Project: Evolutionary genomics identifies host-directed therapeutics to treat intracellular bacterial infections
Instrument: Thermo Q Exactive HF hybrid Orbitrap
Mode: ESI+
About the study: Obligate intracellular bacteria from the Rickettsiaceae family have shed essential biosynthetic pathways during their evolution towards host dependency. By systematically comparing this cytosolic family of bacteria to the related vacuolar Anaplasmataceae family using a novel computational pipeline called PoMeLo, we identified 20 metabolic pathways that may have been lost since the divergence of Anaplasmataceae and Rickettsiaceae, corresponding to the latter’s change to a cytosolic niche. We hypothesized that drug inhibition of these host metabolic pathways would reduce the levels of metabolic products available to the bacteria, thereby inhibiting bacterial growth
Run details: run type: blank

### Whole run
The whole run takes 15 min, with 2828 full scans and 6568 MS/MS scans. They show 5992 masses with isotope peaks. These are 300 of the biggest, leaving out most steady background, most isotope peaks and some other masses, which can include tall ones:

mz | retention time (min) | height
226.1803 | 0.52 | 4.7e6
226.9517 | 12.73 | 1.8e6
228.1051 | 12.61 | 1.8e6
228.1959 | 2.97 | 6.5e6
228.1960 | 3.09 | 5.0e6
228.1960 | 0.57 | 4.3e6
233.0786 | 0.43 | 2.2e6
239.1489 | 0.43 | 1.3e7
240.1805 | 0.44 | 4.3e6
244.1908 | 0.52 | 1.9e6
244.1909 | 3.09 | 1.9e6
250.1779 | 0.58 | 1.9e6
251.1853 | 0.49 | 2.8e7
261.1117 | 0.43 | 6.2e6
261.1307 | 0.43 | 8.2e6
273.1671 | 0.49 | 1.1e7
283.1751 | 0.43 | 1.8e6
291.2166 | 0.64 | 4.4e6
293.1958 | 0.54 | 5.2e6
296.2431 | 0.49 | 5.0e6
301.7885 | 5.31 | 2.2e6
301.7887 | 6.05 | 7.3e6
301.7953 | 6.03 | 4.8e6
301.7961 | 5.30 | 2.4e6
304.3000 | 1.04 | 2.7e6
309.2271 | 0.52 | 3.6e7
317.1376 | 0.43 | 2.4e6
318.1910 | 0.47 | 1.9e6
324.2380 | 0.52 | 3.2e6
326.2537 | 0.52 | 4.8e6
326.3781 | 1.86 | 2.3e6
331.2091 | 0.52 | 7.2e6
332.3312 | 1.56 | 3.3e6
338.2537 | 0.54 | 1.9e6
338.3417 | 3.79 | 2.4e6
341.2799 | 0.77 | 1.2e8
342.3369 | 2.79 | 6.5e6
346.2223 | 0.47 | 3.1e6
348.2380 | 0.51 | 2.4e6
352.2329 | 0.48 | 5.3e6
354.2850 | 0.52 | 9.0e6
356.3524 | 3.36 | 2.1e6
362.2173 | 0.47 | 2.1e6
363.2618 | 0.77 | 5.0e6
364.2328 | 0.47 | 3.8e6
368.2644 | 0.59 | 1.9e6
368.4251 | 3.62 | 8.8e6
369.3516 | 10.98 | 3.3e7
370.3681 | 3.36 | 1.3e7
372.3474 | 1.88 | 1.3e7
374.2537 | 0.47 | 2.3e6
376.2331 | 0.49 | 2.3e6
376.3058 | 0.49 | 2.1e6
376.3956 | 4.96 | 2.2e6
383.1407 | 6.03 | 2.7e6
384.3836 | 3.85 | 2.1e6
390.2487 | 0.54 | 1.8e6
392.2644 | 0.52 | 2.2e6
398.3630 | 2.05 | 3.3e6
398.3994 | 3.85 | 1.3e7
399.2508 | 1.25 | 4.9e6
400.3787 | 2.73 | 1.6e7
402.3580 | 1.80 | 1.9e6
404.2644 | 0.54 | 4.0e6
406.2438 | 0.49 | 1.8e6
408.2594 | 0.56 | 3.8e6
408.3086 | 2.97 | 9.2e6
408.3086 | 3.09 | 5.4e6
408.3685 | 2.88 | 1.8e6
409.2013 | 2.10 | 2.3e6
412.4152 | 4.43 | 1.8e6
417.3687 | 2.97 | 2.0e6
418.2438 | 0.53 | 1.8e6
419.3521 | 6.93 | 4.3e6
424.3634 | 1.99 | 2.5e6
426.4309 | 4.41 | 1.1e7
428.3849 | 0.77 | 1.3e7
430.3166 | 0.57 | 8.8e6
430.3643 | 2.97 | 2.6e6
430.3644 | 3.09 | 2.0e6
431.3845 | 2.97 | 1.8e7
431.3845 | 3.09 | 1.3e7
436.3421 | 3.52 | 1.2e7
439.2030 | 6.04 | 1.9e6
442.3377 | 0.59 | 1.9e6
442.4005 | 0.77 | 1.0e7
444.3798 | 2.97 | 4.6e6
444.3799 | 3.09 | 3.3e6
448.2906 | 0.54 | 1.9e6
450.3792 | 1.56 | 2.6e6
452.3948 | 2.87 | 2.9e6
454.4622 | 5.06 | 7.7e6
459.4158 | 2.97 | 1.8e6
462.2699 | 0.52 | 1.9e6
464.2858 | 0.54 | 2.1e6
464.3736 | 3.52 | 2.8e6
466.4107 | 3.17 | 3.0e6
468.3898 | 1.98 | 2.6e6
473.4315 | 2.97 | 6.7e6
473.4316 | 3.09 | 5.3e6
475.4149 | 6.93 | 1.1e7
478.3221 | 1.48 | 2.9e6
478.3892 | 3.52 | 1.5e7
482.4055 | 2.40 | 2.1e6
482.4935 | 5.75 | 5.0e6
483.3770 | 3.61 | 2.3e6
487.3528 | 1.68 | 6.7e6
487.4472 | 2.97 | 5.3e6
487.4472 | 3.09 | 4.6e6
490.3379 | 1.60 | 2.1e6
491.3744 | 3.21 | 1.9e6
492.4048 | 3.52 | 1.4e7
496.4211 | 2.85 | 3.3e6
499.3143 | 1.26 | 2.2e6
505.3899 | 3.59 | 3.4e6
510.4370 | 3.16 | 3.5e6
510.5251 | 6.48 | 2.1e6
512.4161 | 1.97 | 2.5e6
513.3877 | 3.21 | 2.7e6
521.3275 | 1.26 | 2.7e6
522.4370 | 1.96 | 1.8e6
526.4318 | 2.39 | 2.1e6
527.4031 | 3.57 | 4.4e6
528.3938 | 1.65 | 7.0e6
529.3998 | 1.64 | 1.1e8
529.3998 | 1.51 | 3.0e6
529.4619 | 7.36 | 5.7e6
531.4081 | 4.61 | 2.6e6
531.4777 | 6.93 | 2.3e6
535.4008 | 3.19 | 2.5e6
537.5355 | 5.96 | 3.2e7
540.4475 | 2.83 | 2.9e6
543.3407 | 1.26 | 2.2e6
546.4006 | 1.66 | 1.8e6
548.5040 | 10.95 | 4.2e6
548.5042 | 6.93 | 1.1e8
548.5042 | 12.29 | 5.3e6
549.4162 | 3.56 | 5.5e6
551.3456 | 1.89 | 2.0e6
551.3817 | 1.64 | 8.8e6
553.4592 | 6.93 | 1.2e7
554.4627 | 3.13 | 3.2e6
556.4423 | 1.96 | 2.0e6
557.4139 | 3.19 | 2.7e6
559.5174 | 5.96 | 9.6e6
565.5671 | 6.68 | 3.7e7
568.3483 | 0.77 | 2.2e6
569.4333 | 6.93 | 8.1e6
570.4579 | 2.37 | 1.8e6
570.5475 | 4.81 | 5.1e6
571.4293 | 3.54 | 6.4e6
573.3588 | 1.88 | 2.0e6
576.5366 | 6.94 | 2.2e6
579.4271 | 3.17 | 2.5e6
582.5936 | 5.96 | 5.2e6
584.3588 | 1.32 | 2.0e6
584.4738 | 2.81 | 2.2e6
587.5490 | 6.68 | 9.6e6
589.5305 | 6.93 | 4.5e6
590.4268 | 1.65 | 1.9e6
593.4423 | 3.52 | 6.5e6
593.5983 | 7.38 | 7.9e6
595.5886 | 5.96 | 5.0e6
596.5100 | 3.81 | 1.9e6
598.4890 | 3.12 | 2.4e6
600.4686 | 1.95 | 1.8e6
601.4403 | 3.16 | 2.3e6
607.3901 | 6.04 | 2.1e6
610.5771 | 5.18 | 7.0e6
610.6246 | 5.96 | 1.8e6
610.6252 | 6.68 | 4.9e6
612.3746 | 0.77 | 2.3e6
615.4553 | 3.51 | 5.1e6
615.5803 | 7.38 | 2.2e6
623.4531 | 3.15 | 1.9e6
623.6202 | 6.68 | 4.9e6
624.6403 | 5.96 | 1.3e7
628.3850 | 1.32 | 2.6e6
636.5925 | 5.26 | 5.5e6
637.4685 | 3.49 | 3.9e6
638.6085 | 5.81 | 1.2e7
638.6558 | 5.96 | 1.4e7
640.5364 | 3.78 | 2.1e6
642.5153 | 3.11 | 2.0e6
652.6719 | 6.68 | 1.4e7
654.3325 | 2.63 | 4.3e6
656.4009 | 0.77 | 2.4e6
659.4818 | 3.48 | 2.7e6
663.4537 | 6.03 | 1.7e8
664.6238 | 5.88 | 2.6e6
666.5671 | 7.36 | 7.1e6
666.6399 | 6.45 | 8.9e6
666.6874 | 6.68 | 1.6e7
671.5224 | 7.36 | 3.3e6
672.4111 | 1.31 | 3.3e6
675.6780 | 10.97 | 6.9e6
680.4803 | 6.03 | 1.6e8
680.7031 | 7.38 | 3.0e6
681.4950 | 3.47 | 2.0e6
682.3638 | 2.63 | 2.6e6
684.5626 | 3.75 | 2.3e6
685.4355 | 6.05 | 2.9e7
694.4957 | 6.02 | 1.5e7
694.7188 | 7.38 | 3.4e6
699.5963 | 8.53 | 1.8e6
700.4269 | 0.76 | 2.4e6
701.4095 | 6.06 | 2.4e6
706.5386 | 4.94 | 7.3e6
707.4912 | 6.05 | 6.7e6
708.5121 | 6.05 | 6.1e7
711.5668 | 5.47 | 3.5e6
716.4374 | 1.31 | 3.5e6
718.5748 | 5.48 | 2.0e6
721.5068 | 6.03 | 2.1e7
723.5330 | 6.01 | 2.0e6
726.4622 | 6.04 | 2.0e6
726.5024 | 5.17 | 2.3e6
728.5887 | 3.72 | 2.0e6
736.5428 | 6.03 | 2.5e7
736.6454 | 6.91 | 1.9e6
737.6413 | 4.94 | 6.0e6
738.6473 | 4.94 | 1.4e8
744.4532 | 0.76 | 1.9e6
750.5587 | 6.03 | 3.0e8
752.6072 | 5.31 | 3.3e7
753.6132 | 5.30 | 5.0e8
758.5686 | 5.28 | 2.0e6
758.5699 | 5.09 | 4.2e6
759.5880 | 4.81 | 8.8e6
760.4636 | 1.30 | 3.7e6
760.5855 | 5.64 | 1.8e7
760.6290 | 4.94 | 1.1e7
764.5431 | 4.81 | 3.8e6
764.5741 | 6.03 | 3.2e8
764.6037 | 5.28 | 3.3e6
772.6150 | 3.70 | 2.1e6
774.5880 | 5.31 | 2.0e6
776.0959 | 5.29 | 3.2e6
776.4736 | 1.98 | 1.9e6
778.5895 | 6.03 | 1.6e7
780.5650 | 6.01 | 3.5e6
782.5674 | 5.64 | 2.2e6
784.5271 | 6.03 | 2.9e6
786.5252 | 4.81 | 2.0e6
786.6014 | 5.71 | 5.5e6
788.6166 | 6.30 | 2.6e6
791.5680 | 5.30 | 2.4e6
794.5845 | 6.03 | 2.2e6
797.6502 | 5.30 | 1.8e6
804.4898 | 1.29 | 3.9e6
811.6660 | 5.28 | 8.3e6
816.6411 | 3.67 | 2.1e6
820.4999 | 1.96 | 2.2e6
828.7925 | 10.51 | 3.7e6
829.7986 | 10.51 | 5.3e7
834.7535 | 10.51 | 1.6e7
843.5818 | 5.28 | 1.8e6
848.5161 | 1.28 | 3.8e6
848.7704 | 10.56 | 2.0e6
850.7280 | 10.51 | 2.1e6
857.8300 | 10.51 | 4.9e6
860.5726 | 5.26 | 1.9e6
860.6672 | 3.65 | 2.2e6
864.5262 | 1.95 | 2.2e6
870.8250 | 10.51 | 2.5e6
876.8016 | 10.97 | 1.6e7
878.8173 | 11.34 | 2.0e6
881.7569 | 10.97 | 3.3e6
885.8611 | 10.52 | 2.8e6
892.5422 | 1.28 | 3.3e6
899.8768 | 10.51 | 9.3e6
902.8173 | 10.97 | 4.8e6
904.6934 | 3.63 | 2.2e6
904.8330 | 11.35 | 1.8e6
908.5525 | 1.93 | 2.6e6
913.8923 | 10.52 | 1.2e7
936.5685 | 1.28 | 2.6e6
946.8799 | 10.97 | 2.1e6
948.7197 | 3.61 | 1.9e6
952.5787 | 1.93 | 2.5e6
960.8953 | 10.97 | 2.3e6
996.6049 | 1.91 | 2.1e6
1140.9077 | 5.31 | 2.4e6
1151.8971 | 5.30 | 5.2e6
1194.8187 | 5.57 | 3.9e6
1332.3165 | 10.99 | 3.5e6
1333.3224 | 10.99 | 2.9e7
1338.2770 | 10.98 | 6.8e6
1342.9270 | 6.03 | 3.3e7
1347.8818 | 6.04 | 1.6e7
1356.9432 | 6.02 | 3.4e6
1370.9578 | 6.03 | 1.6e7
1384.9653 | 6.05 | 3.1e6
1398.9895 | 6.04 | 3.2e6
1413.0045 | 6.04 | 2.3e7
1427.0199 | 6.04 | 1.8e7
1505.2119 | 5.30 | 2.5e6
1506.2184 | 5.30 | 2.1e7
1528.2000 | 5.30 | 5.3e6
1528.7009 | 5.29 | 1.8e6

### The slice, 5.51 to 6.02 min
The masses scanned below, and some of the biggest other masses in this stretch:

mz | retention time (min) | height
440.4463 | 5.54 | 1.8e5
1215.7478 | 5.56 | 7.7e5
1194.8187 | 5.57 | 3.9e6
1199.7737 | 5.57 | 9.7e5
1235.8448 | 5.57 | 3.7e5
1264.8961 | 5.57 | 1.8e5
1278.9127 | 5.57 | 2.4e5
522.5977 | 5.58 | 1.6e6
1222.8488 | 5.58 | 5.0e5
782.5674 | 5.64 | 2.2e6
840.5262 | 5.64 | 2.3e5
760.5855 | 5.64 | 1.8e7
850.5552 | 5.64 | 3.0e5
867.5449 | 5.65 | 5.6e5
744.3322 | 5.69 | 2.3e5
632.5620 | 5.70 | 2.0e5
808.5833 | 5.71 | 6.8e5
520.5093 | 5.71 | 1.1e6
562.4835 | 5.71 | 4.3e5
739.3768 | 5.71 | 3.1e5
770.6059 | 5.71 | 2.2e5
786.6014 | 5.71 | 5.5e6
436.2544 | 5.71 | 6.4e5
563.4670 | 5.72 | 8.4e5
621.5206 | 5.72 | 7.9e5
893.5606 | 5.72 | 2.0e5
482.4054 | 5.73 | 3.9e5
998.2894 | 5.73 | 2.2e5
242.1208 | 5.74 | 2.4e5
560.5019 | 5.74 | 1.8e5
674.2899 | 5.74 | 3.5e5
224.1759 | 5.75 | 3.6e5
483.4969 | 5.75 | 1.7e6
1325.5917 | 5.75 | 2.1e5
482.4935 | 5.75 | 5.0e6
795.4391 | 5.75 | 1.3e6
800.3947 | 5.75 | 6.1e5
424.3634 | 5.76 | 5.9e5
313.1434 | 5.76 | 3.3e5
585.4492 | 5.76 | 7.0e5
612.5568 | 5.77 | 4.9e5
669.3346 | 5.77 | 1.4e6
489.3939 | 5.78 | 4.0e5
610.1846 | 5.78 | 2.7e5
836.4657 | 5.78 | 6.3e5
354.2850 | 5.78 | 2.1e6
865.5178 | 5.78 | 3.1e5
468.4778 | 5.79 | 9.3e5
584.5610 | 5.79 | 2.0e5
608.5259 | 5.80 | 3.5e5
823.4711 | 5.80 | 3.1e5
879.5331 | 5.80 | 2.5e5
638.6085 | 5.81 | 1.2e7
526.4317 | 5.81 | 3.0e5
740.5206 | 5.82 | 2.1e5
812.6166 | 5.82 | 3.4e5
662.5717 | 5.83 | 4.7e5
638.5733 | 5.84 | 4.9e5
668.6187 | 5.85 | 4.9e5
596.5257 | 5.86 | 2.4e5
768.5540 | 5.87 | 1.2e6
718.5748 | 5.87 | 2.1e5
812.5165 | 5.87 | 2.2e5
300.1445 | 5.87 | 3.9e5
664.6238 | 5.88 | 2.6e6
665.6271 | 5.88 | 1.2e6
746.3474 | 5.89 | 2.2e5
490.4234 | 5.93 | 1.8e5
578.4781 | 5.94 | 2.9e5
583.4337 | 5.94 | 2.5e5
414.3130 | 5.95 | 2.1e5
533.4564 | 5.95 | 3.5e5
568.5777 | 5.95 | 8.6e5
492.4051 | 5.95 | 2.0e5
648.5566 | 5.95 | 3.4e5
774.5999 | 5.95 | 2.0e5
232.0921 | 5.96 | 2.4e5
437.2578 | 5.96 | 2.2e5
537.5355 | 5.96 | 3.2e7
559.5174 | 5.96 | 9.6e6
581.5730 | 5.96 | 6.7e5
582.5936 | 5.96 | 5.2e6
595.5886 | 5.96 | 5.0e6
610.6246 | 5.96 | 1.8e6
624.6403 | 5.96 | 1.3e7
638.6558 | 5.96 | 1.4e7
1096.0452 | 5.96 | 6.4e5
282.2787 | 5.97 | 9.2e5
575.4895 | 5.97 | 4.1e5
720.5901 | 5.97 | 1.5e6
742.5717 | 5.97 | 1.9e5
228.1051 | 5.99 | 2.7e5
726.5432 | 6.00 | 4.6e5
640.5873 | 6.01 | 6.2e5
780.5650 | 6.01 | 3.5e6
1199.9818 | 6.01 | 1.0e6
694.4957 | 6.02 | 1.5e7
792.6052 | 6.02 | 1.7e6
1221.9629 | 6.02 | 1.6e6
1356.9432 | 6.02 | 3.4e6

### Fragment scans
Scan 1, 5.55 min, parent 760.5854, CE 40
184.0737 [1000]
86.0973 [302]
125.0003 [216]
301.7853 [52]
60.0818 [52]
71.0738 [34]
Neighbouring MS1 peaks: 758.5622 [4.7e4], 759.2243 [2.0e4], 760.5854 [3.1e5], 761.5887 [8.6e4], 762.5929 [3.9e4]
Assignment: [M+H]+ of PC 34:1, C42H82NO8P (rule-based lipid annotation).
Assigned peaks:
60.0818 C3H10N+
86.0973 C5H12N+
125.0003 C2H6O4P+
184.0737 C5H15NO4P+

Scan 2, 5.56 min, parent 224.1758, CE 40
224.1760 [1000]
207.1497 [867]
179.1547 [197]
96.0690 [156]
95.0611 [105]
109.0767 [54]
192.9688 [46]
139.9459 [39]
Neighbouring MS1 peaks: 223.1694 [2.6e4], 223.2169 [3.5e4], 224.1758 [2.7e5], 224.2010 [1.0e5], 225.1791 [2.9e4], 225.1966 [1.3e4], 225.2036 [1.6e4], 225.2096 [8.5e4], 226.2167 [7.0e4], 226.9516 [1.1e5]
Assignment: The ion is C12H22N3O+. Estimated probability 0.96.
Assigned peaks:
95.0611 C5H7N2+
109.0767 C6H9N2+
179.1547 C11H19N2+ loss of CH3NO
207.1497 C12H19N2O+ loss of NH3
224.1760 precursor

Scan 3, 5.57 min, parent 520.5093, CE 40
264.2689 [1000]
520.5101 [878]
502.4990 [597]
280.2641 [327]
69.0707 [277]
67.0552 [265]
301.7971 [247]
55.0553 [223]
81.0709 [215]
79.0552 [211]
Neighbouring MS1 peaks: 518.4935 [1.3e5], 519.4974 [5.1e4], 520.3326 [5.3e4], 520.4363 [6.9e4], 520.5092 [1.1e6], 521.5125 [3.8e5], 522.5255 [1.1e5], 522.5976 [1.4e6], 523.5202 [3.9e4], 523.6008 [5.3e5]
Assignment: [M+H-H2O]+ of Cer 18:1;O2/16:0, C34H67NO3 (rule-based lipid annotation). Double-bond positions are not determined.
Assigned peaks:
55.0553 C4H7+
67.0552 C5H7+
69.0707 C5H9+
79.0552 C6H7+
81.0709 C6H9+
520.5101 precursor

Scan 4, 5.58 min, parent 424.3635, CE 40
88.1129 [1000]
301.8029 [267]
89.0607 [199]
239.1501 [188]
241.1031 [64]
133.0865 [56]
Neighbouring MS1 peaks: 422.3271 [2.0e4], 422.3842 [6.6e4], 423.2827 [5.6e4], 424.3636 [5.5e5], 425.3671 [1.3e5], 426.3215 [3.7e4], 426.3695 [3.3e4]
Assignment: The ion is C22H50NO6+. Estimated probability 0.94.
Assigned peaks:
239.1501 C10H23O6+

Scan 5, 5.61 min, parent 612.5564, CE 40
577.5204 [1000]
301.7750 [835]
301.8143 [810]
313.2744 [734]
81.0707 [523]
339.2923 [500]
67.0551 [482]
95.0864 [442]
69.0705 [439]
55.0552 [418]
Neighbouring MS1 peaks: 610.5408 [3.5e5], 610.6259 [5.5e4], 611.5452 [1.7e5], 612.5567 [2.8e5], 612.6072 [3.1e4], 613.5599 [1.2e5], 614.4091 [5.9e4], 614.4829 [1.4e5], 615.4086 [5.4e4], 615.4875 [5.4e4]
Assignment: diacylglycerol; DG 16:0_18:1; C37H70O5; [M+NH4]+. Double-bond positions are not determined.
Assigned peaks:
55.0552 C4H7+
67.0551 C5H7+
69.0705 C5H9+
81.0707 C6H9+
95.0864 C7H11+
339.2923 C21H39O3+

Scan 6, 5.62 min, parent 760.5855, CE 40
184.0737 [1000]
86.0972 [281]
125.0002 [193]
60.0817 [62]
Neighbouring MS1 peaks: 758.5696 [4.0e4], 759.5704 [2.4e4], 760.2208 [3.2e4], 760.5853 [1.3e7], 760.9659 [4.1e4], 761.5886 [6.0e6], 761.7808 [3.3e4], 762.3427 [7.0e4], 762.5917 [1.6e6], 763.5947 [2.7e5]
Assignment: Level 3: PC 34:1 | C42H82NO8P | [M+H]+. Sum composition; the individual chains are not resolved.
Assigned peaks:
60.0817 C3H10N+
86.0972 C5H12N+
125.0002 C2H6O4P+
184.0737 C5H15NO4P+

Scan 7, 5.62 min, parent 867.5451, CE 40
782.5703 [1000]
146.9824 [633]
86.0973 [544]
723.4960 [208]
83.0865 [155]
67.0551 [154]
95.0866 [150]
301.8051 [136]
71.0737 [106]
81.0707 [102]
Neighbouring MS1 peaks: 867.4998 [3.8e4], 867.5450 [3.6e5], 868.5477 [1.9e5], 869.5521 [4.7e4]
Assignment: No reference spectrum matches. No formula scored well. Fragments with one fitting formula: 95.0866 C7H11+, 86.0973 C5H12N+, 83.0865 C6H11+, 81.0707 C6H9+, 67.0551 C5H7+. Commonly read as 86.0973 (leucine or isoleucine immonium), though other structures fit.

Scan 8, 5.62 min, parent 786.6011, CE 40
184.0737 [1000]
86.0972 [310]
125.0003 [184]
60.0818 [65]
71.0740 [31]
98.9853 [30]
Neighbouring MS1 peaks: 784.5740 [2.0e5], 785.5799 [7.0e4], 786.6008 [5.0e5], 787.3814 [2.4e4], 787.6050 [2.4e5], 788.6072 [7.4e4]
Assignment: phosphatidylcholine; PC 36:2; C44H84NO8P; [M+H]+. Only the total of carbons and double bonds is known.
Assigned peaks:
60.0818 C3H10N+
86.0972 C5H12N+
125.0003 C2H6O4P+
184.0737 C5H15NO4P+

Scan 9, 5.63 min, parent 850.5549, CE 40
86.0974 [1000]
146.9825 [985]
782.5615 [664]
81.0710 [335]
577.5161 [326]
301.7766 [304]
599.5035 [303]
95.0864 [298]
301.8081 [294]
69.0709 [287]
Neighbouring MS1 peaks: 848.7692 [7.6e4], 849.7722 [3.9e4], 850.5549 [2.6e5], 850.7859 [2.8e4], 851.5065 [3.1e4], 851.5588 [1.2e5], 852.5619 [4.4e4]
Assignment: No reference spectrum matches. No formula scored well. Fragments with one fitting formula: 95.0864 C7H11+, 86.0974 C5H12N+. Commonly read as 86.0974 (leucine or isoleucine immonium), though other structures fit.

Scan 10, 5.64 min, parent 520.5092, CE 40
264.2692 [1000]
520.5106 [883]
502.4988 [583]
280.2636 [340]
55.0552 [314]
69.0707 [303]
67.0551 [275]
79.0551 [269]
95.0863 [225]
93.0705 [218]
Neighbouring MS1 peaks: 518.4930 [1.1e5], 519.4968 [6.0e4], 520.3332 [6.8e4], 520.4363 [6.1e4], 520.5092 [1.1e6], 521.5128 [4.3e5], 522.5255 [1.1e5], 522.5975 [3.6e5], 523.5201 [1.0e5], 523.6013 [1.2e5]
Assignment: Level 3: Cer 18:1;O2/16:0 | C34H67NO3 | [M+H-H2O]+. Double-bond positions are not determined.
Assigned peaks:
55.0552 C4H7+
67.0551 C5H7+
69.0707 C5H9+
79.0551 C6H7+
93.0705 C7H9+
95.0863 C7H11+
520.5106 precursor

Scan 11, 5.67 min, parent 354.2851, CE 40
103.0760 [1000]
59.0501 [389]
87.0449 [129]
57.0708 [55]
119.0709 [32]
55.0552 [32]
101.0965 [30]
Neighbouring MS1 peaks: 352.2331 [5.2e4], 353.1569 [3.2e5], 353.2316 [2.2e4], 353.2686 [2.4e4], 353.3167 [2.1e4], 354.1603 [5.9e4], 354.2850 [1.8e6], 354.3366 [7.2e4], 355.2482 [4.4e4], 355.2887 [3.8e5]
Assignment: Likely formula C17H36O6 ([M+NH4]+, ion C17H40NO6+). Estimated probability 0.95.
Candidates for C17H36O6 [M+NH4]+, with the chance of each:
38% CCCCOCCOCCOCOCCOCCOCCCC
62% something else
Assigned peaks:
57.0708 C4H9+
59.0501 C3H7O+
87.0449 C4H7O2+
103.0760 C5H11O2+

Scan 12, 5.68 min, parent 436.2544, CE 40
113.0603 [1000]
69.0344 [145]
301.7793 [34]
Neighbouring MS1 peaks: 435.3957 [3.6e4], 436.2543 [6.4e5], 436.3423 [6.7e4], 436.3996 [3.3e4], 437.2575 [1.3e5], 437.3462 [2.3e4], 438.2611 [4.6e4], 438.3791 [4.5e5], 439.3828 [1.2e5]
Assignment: Tentatively C=C(C)C(=O)OCCOCCOCCOCCOCCOCCOC(=O)C(=C)C (C20H34O9, [M+NH4]+). Estimated probability 0.68.
Candidates for C20H34O9 [M+NH4]+, with the chance of each:
68% C=C(C)C(=O)OCCOCCOCCOCCOCCOCCOC(=O)C(=C)C
32% something else
Assigned peaks:
69.0344 C4H5O+
113.0603 C6H9O2+

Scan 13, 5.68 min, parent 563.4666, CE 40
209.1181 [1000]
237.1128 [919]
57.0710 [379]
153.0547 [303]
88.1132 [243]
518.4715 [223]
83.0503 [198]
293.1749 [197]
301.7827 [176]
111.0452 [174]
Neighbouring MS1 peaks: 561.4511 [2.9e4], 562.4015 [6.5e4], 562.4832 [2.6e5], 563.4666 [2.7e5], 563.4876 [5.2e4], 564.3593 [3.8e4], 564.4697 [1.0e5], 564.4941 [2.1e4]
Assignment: Likely formula C35H62O5 ([M+H]+, ion C35H63O5+). Estimated probability 0.89.
Assigned peaks:
57.0710 C4H9+
83.0503 C5H7O+
111.0452 C6H7O2+
153.0547 C8H9O3+
209.1181 C12H17O3+
237.1128 C13H17O4+
518.4715 C34H62O3+•

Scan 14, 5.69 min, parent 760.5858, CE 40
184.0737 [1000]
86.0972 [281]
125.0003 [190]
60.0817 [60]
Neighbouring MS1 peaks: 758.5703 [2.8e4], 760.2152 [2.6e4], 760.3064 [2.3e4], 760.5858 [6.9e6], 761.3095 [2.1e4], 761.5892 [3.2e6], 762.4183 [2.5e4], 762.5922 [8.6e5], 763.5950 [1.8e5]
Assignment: Lipid: PC 34:1 (C42H82NO8P, [M+H]+). Only the total of carbons and double bonds is known.
Assigned peaks:
60.0817 C3H10N+
86.0972 C5H12N+
125.0003 C2H6O4P+
184.0737 C5H15NO4P+

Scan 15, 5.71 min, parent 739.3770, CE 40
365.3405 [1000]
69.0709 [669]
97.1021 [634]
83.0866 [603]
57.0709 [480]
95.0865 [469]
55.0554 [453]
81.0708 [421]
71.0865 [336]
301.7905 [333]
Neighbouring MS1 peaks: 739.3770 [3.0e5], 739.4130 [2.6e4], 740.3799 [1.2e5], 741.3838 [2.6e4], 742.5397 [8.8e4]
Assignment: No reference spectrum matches. No formula scored well. Fragments with one fitting formula: 97.1021 C7H13+, 95.0865 C7H11+, 81.0708 C6H9+, 71.0865 C5H11+.

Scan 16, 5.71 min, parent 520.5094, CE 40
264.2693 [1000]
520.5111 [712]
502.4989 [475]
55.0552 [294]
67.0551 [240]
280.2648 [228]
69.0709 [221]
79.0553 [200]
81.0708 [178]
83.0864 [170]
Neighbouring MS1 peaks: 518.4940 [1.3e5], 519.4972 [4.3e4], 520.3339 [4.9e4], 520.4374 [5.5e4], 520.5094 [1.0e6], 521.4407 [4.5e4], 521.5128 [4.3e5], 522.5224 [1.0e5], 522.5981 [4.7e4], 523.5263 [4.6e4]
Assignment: Level 3: Cer 18:1;O2/16:0 | C34H67NO3 | [M+H-H2O]+. Double-bond positions are not determined.
Assigned peaks:
55.0552 C4H7+
67.0551 C5H7+
69.0709 C5H9+
79.0553 C6H7+
81.0708 C6H9+
83.0864 C6H11+
280.2648 C18H34NO+
520.5111 precursor

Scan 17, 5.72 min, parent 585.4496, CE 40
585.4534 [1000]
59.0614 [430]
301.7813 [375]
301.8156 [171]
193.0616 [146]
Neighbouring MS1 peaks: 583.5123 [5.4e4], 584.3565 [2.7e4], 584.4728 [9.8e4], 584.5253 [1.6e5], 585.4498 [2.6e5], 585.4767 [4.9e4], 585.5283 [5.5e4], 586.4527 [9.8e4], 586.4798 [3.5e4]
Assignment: The ion is C35H62NaO5+. Another ion of the same compound would help confirm this.

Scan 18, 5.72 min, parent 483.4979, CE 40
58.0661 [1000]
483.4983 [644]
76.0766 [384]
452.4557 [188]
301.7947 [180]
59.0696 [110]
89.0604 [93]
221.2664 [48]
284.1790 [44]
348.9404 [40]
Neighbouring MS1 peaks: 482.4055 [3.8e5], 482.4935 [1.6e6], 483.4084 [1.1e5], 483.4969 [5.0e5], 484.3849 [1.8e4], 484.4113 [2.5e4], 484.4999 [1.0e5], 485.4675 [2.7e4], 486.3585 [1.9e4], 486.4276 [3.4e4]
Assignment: Likely formula C31H63NO2 ([M+H]+, ion C31H64NO2+). The selected precursor is its M+1 isotope peak. Estimated probability 0.73.

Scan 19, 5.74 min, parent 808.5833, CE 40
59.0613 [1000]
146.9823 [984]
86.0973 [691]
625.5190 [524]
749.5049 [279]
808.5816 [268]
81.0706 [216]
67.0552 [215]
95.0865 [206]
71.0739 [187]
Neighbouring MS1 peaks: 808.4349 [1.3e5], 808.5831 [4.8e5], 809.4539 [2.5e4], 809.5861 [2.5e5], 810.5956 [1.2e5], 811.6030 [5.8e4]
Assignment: Elutes with scan 8, and together they fit one molecule, C44H84NO8P, as [M+H]+ there and [M+Na]+ here. The ion is then C44H84NNaO8P+.
Assigned peaks:
67.0552 C5H7+
81.0706 C6H9+
86.0973 C5H12N+
95.0865 C7H11+
146.9823 C2H5NaO4P+
808.5816 precursor

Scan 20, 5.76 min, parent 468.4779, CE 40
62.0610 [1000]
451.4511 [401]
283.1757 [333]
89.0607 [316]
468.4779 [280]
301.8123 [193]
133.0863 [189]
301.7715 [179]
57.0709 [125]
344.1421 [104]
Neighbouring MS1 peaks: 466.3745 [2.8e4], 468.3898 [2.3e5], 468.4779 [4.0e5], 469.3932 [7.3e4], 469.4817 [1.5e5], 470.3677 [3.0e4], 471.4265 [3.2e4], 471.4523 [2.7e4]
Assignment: Likely formula C30H61NO2 ([M+H]+, ion C30H62NO2+). Estimated probability 0.88.
Candidates for C30H61NO2 [M+H]+, with the chance of each:
50% NAE 28:0, CCCCCCCCCCCCCCCCCCCCCCCCCCCC(=O)NCCO
50% something else
Assigned peaks:
57.0709 C4H9+
62.0610 C2H8NO+
468.4779 precursor

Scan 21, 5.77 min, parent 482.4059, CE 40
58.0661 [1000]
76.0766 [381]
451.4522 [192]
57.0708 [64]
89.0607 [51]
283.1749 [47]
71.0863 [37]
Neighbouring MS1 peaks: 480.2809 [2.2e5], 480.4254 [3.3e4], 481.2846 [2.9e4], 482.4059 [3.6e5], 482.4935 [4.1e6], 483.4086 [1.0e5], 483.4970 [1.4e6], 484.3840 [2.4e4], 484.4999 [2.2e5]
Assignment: The ion is C25H56NO7+. Estimated probability 0.96. Class: Organooxygen compounds. A better scan would help confirm this. The spectrum may be mixed.
Assigned peaks:
57.0708 C4H9+

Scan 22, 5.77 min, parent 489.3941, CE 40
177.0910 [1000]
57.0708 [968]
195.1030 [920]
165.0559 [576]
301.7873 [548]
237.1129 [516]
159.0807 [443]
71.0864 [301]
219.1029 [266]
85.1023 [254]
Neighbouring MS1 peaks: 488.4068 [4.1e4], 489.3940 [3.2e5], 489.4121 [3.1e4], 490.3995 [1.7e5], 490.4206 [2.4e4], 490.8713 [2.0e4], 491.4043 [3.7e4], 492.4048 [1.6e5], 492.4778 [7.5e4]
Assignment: The ion is C31H53O4+. Estimated probability 0.95.
Assigned peaks:
57.0708 C4H9+
71.0864 C5H11+
85.1023 C6H13+
159.0807 C11H11O+
165.0559 C9H9O3+
195.1030 C11H15O3+
219.1029 C13H15O3+
237.1129 C13H17O4+

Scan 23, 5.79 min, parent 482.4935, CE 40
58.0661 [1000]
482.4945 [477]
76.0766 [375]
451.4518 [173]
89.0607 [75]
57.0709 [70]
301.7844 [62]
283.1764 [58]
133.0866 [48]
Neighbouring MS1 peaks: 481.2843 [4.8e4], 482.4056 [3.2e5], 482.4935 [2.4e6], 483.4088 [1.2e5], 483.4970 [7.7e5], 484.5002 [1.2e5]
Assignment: Likely formula C31H63NO2 ([M+H]+, ion C31H64NO2+). Estimated probability 0.80.
Assigned peaks:
57.0709 C4H9+
58.0661 C3H8N+
76.0766 C3H10NO+
482.4945 precursor

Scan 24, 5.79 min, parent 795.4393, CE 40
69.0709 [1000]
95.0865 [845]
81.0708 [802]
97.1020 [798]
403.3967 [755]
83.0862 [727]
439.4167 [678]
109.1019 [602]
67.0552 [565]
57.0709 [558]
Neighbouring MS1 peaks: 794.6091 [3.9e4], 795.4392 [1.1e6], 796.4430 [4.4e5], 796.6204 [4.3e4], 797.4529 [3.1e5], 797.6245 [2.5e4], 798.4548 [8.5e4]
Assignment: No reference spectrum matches. No formula scored well. Fragments with one fitting formula: 109.1019 C8H13+, 97.1020 C7H13+, 95.0865 C7H11+, 83.0862 C6H11+, 81.0708 C6H9+, 69.0709 C5H9+, 67.0552 C5H7+.

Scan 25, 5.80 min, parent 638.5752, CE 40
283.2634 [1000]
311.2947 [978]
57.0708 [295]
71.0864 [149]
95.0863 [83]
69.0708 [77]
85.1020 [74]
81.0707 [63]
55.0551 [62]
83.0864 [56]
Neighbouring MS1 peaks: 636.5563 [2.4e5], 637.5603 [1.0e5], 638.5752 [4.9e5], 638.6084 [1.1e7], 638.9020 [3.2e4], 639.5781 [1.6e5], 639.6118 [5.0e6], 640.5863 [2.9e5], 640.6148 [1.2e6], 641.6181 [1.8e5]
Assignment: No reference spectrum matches. No formula scored well. Fragments with one fitting formula: 95.0863 C7H11+, 85.1020 C6H13+, 83.0864 C6H11+, 81.0707 C6H9+, 71.0864 C5H11+, 69.0708 C5H9+. The spectrum may be mixed.

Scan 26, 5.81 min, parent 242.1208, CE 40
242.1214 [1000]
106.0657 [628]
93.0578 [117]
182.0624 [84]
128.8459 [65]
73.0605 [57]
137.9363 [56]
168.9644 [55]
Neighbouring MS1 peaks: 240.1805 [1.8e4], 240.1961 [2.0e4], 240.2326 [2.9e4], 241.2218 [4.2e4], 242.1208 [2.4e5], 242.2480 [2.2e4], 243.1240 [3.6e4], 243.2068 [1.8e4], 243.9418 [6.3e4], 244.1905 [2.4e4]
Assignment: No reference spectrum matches. Ranked ion formulas (unconfirmed): C12H20NO2S+, score 0.23. Fragments with one fitting formula: 106.0657 C7H8N+.

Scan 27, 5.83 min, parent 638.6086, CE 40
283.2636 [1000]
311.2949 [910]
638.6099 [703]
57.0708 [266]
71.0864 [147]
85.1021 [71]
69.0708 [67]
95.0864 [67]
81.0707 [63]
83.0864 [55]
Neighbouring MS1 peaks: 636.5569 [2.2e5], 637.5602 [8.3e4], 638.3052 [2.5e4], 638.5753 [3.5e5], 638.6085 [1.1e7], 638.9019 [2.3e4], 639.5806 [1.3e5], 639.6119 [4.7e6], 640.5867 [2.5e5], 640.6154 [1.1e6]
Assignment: The ion is C40H80NO4+.

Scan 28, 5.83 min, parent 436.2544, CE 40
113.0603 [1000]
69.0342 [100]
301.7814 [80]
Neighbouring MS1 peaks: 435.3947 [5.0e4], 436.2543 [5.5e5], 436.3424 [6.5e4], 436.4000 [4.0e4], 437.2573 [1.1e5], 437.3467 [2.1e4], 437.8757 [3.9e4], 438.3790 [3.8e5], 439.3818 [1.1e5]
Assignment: Tentatively C=C(C)C(=O)OCCOCCOCCOCCOCCOCCOC(=O)C(=C)C (C20H34O9, [M+NH4]+). Estimated probability 0.68.
Candidates for C20H34O9 [M+NH4]+, with the chance of each:
68% C=C(C)C(=O)OCCOCCOCCOCCOCCOCCOC(=O)C(=C)C
32% something else
Assigned peaks:
69.0342 C4H5O+
113.0603 C6H9O2+

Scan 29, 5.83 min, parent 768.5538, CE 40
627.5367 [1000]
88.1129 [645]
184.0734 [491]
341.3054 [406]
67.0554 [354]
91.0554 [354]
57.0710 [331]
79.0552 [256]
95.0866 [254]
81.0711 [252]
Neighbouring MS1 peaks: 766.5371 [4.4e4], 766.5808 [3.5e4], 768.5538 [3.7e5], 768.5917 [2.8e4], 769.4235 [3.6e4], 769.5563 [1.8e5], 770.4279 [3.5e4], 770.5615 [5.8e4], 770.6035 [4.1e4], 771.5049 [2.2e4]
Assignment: The ion is C43H79NO8P+. Estimated probability 0.98.
Assigned peaks:
57.0710 C4H9+
67.0554 C5H7+
79.0552 C6H7+
81.0711 C6H9+
88.1129 C5H14N+
91.0554 C7H7+
95.0866 C7H11+

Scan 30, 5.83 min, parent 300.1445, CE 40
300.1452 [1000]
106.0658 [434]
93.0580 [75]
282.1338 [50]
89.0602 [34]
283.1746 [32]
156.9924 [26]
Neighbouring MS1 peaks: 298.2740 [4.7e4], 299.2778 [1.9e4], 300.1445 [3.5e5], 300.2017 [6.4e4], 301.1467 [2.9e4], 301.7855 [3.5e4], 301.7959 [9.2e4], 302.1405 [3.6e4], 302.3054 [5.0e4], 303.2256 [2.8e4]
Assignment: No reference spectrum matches. Ranked ion formulas (unconfirmed): C14H22NO6+, score 0.86. If right, neutral C14H21NO6, [M+H]+. Assuming C14H22NO6+: fragments: 106.0658 C7H8N+, 89.0602 C4H9O2+.

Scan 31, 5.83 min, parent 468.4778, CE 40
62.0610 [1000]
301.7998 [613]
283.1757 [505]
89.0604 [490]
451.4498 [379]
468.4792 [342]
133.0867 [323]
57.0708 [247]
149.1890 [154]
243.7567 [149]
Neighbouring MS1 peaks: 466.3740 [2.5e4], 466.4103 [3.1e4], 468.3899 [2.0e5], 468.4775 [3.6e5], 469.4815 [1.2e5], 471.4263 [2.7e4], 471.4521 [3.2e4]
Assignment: Likely formula C30H61NO2 ([M+H]+, ion C30H62NO2+).

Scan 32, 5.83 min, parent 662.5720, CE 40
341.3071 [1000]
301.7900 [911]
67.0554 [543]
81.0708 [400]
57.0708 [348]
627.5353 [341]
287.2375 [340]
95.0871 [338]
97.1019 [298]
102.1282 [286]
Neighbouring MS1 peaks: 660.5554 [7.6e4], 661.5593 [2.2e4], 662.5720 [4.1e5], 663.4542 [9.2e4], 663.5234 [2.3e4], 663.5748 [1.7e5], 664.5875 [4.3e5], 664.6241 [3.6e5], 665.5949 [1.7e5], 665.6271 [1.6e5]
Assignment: Best ion formula, uncertain: C41H76NO5+. Estimated probability 0.82.
Assigned peaks:
57.0708 C4H9+
67.0554 C5H7+
81.0708 C6H9+
95.0871 C7H11+
97.1019 C7H13+
341.3071 C21H41O3+

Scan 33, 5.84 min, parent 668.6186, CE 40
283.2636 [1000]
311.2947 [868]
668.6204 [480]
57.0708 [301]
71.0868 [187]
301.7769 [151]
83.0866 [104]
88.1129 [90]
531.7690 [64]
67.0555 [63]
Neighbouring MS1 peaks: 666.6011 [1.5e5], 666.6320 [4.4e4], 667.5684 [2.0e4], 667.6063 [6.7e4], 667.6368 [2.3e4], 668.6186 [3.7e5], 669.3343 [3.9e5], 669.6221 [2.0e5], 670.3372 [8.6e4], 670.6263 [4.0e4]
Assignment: Best ion formula, uncertain: C41H82NO5+. This spectrum alone may not be enough to confirm it.

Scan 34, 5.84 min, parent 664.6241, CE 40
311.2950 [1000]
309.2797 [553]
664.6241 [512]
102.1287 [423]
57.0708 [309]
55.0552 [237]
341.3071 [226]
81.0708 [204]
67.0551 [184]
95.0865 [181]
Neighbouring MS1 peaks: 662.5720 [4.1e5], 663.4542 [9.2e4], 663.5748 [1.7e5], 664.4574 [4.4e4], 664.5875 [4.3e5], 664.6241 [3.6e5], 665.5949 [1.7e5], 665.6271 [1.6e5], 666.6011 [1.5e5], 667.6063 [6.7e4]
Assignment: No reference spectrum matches. No formula scored well. Fragments with one fitting formula: 102.1287 C6H16N+, 95.0865 C7H11+, 81.0708 C6H9+, 67.0551 C5H7+. The spectrum may be mixed.

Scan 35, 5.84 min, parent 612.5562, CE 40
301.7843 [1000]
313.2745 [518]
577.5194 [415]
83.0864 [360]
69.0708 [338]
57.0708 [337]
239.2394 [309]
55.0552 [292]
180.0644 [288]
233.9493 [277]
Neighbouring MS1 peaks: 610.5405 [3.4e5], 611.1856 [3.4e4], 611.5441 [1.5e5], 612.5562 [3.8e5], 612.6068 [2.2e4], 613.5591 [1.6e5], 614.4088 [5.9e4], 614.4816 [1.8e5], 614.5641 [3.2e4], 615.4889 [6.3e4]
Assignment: Best ion formula, uncertain: C37H74NO5+.

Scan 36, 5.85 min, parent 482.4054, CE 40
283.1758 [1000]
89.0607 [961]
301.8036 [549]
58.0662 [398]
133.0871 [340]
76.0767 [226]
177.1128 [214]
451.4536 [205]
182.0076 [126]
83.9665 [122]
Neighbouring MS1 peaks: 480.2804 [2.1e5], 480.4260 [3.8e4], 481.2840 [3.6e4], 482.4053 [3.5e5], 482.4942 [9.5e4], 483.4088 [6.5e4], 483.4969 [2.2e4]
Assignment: The ion is C25H56NO7+. Estimated probability 0.98. Class: Organooxygen compounds.

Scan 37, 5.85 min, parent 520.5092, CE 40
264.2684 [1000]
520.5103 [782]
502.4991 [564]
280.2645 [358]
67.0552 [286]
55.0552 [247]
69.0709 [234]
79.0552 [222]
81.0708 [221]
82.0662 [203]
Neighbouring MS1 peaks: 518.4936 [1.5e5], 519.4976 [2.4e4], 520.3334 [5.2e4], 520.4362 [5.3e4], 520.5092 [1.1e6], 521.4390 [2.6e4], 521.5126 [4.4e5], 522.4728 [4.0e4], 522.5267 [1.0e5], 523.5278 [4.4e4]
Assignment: The ion is C34H66NO2+. Estimated probability 0.99.
Assigned peaks:
55.0552 C4H7+
67.0552 C5H7+
69.0709 C5H9+
79.0552 C6H7+
81.0708 C6H9+
82.0662 C5H8N+
280.2645 C18H34NO+
520.5103 precursor

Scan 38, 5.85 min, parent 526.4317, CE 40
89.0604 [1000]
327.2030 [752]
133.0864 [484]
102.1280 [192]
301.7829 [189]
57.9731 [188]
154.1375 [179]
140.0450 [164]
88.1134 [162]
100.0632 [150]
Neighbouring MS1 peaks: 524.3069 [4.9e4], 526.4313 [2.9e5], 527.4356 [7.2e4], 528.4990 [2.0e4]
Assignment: Likely formula C27H56O8 ([M+NH4]+, ion C27H60NO8+). Estimated probability 0.84.
Candidates for C27H56O8 [M+NH4]+, with the chance of each:
26% CCCCCCCCCCCCCOCCOCCOCCOCCOCCOCCOCCO
6% CCCCCCCCCCCC(C)OCCOCCOCCOCCOCCOCCOCCO (in silico)
68% something else
Assigned peaks:
327.2030 C14H31O8+

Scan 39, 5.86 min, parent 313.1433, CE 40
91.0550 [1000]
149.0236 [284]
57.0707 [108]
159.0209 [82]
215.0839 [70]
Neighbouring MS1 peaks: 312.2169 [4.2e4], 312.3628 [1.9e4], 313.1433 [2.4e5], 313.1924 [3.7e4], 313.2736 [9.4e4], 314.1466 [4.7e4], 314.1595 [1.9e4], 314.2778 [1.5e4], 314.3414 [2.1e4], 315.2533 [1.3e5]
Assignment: Likely Benzyl butyl phthalate, CCCCOC(=O)c1ccccc1C(=O)OCc1ccccc1 or a close isomer (C19H20O4, [M+H]+). Estimated probability 0.83. Class: Benzene and substituted derivatives.
Assigned peaks:
57.0707 C4H9+
91.0550 C7H7+
149.0236 C8H5O3+

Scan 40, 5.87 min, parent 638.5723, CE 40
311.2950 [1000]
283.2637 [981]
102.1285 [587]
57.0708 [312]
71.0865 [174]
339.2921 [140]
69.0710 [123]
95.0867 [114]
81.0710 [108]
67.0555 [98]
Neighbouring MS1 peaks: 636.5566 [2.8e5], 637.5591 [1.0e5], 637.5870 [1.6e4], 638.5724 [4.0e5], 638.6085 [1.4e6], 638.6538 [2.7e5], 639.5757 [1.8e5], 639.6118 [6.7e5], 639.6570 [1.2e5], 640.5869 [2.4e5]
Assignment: The ion is C39H76NO5+. The spectrum may be mixed.

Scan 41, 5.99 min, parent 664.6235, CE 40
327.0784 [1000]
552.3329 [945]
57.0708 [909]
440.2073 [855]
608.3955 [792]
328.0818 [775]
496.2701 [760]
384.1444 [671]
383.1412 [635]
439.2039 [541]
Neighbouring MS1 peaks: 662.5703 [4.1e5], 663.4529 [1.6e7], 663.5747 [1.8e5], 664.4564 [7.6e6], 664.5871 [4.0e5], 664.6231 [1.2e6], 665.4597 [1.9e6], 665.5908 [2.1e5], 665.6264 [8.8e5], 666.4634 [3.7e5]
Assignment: Best ion formula, uncertain: C42H82NO4+. A better scan would help confirm this. Some main peaks are unassigned, so the spectrum may be mixed. The spectrum may be mixed.

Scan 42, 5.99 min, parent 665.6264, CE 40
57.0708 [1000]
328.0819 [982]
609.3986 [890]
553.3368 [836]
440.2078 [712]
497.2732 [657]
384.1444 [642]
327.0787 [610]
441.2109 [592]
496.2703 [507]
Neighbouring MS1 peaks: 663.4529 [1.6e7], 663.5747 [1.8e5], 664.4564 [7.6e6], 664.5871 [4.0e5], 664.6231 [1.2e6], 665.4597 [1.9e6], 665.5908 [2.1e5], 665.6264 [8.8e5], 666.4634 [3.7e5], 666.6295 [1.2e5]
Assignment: Best ion formula, uncertain: C42H82NO4+. The selected precursor is its M+1 isotope peak. The spectrum may be mixed.

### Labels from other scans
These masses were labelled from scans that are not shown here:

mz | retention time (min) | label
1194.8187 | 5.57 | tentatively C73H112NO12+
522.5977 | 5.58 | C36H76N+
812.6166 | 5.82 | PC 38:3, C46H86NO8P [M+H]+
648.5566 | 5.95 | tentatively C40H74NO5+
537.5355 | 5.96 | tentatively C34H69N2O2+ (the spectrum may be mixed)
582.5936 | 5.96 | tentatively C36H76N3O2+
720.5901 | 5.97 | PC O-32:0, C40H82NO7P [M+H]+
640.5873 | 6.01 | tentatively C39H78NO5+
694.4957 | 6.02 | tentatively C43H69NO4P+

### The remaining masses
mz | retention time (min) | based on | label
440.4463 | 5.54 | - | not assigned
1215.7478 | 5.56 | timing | probably [M+K]+ of the molecule that gives 1194.8187 (tentatively C73H108O12)
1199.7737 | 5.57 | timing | probably [M+Na]+ of the molecule that gives 1194.8187 (tentatively C73H108O12)
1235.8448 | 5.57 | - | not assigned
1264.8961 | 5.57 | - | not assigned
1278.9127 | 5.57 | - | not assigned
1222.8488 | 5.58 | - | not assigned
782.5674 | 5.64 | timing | probably [M+Na]+ of the molecule that gives 760.5855 (PC 34:1)
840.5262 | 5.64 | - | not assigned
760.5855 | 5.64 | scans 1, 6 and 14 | PC 34:1, C42H82NO8P [M+H]+
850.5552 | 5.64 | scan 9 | not assigned
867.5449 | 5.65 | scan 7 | not assigned
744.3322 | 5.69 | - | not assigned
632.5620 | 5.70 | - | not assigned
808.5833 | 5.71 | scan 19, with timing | probably [M+Na]+ of the molecule that gives 786.6014 (PC 36:2)
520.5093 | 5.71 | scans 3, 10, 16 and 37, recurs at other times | Cer 18:1;O2/16:0, C34H67NO3 [M+H-H2O]+ (perhaps background, or a peak's tail)
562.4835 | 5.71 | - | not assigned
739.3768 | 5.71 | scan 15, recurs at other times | not assigned (perhaps background, or a peak's tail)
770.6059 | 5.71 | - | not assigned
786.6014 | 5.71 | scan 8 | PC 36:2, C44H84NO8P [M+H]+
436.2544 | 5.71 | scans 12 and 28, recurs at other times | tentatively C=C(C)C(=O)OCCOCCOCCOCCOCCOCCOC(=O)C(=C)C, C20H34O9 [M+NH4]+, usually a lab contaminant (perhaps background, or a peak's tail)
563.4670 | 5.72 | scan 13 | probably C35H62O5 [M+H]+
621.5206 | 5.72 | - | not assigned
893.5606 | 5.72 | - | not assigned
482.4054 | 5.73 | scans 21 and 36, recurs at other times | probably C25H56NO7+ (the spectrum may be mixed) (perhaps background, or a peak's tail)
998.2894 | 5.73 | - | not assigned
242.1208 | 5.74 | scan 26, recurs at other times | not assigned (perhaps background, or a peak's tail)
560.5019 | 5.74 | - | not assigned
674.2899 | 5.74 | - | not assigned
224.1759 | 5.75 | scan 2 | C12H22N3O+
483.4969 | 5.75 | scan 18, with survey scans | probably an isotope peak of 482.4935
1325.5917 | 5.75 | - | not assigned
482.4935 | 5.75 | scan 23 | probably C31H63NO2 [M+H]+
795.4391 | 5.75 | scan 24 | not assigned
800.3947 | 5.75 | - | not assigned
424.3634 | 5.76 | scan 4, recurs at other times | C22H50NO6+ (perhaps background, or a peak's tail)
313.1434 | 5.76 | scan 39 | likely Benzyl butyl phthalate or an isomer, C19H20O4 [M+H]+, usually a lab contaminant
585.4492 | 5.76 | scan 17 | probably C35H62NaO5+
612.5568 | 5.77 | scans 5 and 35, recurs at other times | DG 16:0_18:1, C37H70O5 [M+NH4]+ (perhaps background, or a peak's tail)
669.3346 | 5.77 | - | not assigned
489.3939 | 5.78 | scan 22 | C31H53O4+
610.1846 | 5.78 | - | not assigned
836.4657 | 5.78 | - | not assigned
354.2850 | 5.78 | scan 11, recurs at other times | probably C17H36O6 [M+NH4]+ (perhaps background, or a peak's tail)
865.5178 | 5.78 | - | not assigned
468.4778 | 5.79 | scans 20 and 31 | probably C30H61NO2 [M+H]+
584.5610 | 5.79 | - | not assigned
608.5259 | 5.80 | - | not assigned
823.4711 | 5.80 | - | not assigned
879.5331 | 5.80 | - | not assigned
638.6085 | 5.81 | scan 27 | probably C40H80NO4+
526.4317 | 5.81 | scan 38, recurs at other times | probably C27H56O8 [M+NH4]+ (perhaps background, or a peak's tail)
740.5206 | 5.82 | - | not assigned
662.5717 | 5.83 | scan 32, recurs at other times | tentatively C41H76NO5+ (perhaps background, or a peak's tail)
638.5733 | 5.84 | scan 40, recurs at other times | probably C39H76NO5+ (the spectrum may be mixed) (perhaps background, or a peak's tail)
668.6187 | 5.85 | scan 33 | tentatively C41H82NO5+
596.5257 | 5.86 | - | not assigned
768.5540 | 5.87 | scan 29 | C43H79NO8P+
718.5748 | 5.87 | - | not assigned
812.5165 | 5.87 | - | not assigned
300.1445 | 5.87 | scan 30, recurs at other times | not assigned (perhaps background, or a peak's tail)
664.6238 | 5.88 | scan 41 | tentatively C42H82NO4+ (the spectrum may be mixed)
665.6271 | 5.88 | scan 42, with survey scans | probably an isotope peak of 664.6238
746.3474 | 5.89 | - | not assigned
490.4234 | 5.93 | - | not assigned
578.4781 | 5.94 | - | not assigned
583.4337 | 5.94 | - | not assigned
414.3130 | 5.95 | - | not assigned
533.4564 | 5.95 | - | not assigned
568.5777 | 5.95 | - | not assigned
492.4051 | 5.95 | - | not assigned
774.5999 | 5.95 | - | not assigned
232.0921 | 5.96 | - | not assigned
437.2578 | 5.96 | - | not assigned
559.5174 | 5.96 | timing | probably [M+Na]+ of the molecule that gives 537.5355 (tentatively C34H68N2O2)
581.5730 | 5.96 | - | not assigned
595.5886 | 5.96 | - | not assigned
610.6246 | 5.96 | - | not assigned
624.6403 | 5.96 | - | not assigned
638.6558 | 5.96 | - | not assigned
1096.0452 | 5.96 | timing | probably [2M+Na]+ of the molecule that gives 537.5355 (tentatively C34H68N2O2)
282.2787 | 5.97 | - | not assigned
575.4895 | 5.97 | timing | probably [M+K]+ of the molecule that gives 537.5355 (tentatively C34H68N2O2)
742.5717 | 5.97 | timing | probably [M+Na]+ of the molecule that gives 720.5901 (PC O-32:0)
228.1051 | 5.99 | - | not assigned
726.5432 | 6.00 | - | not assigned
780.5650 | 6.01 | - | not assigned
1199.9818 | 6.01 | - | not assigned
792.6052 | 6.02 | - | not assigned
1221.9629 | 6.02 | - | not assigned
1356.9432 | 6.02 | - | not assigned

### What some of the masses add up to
- At 5.57 min, 3 masses probably come from one molecule, C73H108O12: 1194.8187 [M+NH4]+, 1199.7737 [M+Na]+ and 1215.7478 [M+K]+.
- At 5.64 min, 2 masses probably come from one molecule, PC 34:1 (C42H82NO8P): 760.5855 [M+H]+ and 782.5674 [M+Na]+.
- At 5.71 min, 2 masses probably come from one molecule, PC 36:2 (C44H84NO8P): 786.6014 [M+H]+ and 808.5833 [M+Na]+.
- At 5.96 min, 4 masses probably come from one molecule, C34H68N2O2: 537.5355 [M+H]+, 559.5174 [M+Na]+, 575.4895 [M+K]+ and 1096.0452 [2M+Na]+.
- At 5.97 min, 2 masses probably come from one molecule, PC O-32:0 (C40H82NO7P): 720.5901 [M+H]+ and 742.5717 [M+Na]+.